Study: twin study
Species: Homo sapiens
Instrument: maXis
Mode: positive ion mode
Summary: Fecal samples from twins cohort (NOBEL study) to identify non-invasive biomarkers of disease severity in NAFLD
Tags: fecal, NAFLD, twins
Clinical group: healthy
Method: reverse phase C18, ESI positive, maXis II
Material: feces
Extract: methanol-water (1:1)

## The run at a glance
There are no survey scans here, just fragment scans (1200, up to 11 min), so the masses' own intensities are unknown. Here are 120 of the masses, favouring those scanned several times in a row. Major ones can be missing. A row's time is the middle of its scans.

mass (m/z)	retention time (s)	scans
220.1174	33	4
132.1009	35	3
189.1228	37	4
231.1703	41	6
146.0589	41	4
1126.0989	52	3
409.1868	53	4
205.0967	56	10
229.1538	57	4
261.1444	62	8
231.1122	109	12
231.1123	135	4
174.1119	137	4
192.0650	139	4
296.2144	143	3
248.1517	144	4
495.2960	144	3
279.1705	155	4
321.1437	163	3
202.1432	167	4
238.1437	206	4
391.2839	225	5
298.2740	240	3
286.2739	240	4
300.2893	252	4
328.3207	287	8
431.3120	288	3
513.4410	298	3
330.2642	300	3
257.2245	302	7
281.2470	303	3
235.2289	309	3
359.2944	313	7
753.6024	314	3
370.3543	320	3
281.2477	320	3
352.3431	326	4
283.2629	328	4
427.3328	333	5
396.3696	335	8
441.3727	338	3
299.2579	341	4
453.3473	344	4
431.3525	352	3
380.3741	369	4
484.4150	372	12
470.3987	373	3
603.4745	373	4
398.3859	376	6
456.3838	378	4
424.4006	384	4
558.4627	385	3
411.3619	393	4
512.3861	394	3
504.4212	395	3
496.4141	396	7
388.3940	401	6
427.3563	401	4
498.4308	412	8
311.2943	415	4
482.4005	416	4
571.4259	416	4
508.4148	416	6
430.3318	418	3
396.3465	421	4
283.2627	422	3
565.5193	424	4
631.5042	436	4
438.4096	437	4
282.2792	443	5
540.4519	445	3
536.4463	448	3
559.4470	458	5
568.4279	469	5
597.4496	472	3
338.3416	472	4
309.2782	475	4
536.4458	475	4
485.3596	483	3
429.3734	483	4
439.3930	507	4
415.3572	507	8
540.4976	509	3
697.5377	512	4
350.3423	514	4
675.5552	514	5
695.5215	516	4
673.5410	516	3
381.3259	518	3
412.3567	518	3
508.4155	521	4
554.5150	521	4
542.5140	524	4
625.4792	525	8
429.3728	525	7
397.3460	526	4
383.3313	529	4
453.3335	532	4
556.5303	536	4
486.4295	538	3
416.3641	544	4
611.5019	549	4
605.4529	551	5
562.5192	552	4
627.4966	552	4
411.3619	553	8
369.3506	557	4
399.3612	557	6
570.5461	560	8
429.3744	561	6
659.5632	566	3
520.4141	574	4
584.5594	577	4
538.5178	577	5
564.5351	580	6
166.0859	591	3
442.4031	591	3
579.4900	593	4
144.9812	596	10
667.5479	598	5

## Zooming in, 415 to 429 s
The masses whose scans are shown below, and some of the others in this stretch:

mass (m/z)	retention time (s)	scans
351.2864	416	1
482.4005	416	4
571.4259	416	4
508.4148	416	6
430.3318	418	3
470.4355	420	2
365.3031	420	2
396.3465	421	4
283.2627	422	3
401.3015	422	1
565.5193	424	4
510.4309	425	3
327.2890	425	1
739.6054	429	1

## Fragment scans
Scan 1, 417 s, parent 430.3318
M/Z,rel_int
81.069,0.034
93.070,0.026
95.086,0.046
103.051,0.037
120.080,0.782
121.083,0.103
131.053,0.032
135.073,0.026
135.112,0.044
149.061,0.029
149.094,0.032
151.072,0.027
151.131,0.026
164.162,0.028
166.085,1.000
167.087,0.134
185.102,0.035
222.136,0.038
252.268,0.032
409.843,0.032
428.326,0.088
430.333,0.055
The ion is C27H44NO3+. This scan alone may not settle the call. (p = 0.97).
Annotated peaks:
  95.086 C7H11+
  120.080 C8H10N+
  166.085 C9H12NO2+

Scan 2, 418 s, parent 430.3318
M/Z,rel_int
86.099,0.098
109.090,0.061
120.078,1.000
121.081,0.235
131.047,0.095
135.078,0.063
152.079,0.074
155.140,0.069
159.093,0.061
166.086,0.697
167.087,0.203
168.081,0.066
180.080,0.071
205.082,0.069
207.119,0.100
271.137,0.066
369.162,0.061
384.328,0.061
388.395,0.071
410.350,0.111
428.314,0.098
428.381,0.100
The ion is C27H44NO3+.

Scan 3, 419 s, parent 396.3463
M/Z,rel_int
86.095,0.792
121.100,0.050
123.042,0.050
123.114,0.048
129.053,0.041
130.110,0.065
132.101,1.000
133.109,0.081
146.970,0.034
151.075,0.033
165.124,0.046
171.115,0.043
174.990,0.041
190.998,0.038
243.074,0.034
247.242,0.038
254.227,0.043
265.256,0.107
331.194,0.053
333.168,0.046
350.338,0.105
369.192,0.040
Tentatively the lipid FA 18:1 amide of leucine (C24H45NO3, [M+H]+). This scan alone may not settle the call. (p = 0.60).
Annotated peaks:
  86.095 C5H12N+
  121.100 C9H13+
  129.053 C6H9O3+
  132.101 C6H14NO2+
  350.338 C23H44NO+ loss of CH2O2

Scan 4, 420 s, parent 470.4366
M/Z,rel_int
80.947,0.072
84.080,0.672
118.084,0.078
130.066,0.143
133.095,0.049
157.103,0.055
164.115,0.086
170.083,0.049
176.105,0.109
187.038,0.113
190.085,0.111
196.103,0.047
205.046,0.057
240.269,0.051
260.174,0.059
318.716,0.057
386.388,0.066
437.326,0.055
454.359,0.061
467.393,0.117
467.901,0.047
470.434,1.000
Low-mass fragments fit 133.095 C5H13N2O2+, 84.080 C5H10N+. Formula: undetermined. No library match.

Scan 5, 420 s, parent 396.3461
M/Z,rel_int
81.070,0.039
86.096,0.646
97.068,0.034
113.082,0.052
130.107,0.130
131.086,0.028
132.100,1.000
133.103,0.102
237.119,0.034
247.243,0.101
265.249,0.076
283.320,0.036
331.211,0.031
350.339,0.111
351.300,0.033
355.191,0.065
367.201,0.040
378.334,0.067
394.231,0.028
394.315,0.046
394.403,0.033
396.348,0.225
Probably FA 18:1 amide of leucine, C24H45NO3, as [M+H]+. This scan alone may not settle the call. (p = 0.71).
Annotated peaks:
  86.096 C5H12N+
  132.100 C6H14NO2+
  350.339 C23H44NO+ loss of CH2O2
  378.334 C24H44NO2+ loss of H2O
  396.348 precursor

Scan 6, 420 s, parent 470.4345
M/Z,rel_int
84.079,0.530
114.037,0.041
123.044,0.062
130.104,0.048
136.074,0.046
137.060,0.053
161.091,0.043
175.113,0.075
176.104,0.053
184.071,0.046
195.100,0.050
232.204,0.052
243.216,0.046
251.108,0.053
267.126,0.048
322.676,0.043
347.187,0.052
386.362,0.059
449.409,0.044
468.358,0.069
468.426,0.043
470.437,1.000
Low-mass fragments fit 161.091 C6H13N2O3+, 137.060 C8H9O2+, 123.044 C7H7O2+. Formula: undetermined. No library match.

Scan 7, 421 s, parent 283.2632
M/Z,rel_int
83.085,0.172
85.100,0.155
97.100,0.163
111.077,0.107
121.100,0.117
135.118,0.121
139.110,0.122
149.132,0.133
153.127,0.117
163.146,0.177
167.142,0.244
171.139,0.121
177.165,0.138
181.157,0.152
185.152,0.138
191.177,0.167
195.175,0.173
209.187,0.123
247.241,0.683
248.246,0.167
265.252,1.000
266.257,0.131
The ion is C18H35O2+. (p = 1.00).
Annotated peaks:
  83.085 C6H11+
  85.100 C6H13+ loss of C12H22O2
  97.100 C7H13+ loss of C11H22O2
  121.100 C9H13+
  149.132 C11H17+
  153.127 C10H17O+ loss of C8H18O
  167.142 C11H19O+ loss of C7H16O
  181.157 C12H21O+ loss of C6H14O
  185.152 C11H21O2+ loss of C7H14
  247.241 C18H31+ loss of 2 H2O
  265.252 C18H33O+ loss of H2O

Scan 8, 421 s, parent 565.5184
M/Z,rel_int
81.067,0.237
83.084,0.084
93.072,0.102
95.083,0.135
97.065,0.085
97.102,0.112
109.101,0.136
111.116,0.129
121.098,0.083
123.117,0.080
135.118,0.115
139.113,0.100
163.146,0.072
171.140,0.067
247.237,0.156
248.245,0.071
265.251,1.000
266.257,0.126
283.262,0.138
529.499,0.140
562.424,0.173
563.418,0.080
The ion is C36H69O4+. (p = 0.98). Likely class: Fatty Acyls. This scan alone may not settle the call.
Annotated peaks:
  83.084 C6H11+
  97.065 C6H9O+
  109.101 C8H13+
  111.116 C8H15+
  265.251 C18H33O+
  283.262 C18H35O2+

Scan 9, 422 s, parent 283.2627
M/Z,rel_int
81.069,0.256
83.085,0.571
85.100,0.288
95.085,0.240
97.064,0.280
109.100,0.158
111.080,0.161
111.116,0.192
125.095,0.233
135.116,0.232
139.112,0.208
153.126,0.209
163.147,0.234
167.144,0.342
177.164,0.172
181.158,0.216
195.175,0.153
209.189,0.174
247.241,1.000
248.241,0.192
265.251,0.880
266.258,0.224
The ion is C18H35O2+. (p = 1.00).
Annotated peaks:
  81.069 C6H9+
  83.085 C6H11+
  85.100 C6H13+ loss of C12H22O2
  95.085 C7H11+ loss of C11H24O2
  97.064 C6H9O+ loss of C12H26O
  109.100 C8H13+ loss of C10H22O2
  111.080 C7H11O+ loss of C11H24O
  111.116 C8H15+ loss of C10H20O2
  125.095 C8H13O+ loss of C10H22O
  135.116 C10H15+
  139.112 C9H15O+ loss of C9H20O
  153.126 C10H17O+ loss of C8H18O
  181.158 C12H21O+ loss of C6H14O
  209.189 C14H25O+ loss of C4H10O
  247.241 C18H31+ loss of 2 H2O
  265.251 C18H33O+ loss of H2O

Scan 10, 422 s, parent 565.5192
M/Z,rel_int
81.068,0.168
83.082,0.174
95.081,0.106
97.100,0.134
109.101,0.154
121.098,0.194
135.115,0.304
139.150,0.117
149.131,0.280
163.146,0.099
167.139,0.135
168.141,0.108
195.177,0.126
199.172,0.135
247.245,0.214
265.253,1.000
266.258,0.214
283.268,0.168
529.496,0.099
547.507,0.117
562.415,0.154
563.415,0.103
The ion is C36H69O4+. This scan alone may not settle the call. Much of the strong signal is not assigned to this ion.

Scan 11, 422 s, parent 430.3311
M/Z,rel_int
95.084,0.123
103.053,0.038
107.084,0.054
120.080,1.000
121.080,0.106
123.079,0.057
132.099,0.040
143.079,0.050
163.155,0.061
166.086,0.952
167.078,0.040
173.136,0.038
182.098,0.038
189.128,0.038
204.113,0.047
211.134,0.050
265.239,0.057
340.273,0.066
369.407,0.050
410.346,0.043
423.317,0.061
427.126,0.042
Ion C27H44NO3+, likely [M+H]+ of C27H43NO3; structure open. (p = 0.92). Likely class: Carboxylic acids and derivatives.
Annotated peaks:
  107.084 C8H11+
  120.080 C8H10N+
  123.079 C8H11O+
  166.086 C9H12NO2+

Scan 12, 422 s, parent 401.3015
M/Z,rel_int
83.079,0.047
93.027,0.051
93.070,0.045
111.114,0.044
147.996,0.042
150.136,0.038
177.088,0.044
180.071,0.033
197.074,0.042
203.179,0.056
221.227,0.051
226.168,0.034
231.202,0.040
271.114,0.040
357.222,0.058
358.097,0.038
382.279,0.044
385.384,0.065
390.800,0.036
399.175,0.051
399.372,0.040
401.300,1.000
Tentative composition C24H42NaO3+. This ion alone may not settle the call.

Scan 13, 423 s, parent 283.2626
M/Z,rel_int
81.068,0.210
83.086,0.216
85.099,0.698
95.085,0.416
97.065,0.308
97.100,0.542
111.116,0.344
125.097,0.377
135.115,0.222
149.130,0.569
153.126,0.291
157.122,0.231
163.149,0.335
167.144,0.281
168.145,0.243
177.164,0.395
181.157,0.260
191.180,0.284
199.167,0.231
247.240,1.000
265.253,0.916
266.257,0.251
Neutral losses: 2 H2O to 247.240. Low-mass fragments fit 157.122 C9H17O2+, 111.116 C8H15+, 97.100 C7H13+, 97.065 C6H9O+, 95.085 C7H11+. Formula: undetermined. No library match.

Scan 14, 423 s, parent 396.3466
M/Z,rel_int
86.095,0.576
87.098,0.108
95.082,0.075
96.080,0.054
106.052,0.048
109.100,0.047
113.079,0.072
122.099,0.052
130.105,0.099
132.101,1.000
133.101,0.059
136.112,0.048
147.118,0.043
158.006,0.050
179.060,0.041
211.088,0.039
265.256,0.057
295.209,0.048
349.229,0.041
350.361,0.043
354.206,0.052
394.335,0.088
Probably FA 18:1 amide of leucine, C24H45NO3, as [M+H]+. This scan alone may not settle the call. (p = 0.71).
Annotated peaks:
  96.080 C6H10N+
  109.100 C8H13+
  132.101 C6H14NO2+
  133.101 C10H13+
  136.112 C9H14N+

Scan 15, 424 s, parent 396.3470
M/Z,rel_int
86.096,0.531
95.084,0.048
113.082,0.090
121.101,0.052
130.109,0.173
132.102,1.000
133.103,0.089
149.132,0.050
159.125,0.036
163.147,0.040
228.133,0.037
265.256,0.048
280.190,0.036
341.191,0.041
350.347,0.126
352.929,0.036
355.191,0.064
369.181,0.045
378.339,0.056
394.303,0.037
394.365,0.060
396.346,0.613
The ion is C24H46NO3+. This scan alone may not settle the call.

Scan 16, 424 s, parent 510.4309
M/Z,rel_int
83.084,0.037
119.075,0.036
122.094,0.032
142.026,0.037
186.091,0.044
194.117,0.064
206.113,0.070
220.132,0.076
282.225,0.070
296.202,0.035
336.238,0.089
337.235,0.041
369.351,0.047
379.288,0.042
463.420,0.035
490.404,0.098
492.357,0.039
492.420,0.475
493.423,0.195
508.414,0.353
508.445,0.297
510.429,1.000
Tentative composition C34H56NO2+. This scan alone may not settle the call.

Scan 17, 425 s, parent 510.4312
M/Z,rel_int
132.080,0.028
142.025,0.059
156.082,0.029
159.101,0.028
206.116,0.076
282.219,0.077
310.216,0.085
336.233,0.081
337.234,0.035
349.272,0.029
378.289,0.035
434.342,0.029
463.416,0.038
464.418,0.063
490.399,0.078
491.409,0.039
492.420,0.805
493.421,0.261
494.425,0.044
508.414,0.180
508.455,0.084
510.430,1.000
Tentative composition C34H56NO2+. This scan alone may not settle the call.

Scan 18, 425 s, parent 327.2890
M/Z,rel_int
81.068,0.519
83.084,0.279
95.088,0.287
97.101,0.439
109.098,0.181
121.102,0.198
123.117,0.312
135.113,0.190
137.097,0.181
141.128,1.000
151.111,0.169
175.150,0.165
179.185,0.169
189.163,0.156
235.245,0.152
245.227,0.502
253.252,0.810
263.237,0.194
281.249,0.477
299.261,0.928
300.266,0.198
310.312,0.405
Tentative composition C20H39O3+. This scan alone may not settle the call.

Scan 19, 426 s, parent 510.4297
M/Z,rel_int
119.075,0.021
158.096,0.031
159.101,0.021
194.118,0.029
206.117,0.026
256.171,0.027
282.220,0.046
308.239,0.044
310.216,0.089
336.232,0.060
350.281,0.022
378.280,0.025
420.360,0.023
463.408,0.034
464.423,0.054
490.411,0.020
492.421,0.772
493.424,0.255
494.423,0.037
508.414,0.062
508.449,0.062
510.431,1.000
Tentative composition C34H56NO2+. This scan alone may not settle the call.

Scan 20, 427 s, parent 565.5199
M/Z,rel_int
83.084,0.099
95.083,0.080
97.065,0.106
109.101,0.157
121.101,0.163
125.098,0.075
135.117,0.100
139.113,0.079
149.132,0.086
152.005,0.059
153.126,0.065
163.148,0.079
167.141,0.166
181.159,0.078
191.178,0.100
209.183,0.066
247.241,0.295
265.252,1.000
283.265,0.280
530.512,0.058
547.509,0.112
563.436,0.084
The ion is C36H69O4+. (p = 1.00).
Annotated peaks:
  83.084 C6H11+
  97.065 C6H9O+
  109.101 C8H13+
  121.101 C9H13+
  135.117 C10H15+
  149.132 C11H17+
  153.126 C10H17O+
  163.148 C12H19+
  191.178 C14H23+
  247.241 C18H31+
  265.252 C18H33O+

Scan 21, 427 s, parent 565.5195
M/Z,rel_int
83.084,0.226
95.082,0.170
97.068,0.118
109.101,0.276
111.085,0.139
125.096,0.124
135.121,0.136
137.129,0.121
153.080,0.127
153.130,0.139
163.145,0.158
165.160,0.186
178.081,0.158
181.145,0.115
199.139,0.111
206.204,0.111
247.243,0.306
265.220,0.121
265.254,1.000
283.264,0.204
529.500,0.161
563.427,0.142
Tentative composition C36H69O4+.

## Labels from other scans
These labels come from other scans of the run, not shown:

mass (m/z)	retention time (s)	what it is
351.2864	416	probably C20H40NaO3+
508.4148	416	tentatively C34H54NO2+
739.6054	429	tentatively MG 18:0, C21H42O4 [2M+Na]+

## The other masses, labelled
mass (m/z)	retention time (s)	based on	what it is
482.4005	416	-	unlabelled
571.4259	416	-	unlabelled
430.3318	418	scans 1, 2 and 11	probably C27H43NO3 [M+H]+
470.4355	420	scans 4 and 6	unlabelled
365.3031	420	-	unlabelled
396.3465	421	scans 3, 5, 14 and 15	likely FA 18:1 amide of leucine, C24H45NO3 [M+H]+
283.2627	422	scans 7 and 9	C18H35O2+
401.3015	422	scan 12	tentatively C24H42NaO3+
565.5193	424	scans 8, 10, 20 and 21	probably C36H69O4+
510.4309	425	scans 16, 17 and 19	tentatively C34H56NO2+
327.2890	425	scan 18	tentatively C20H39O3+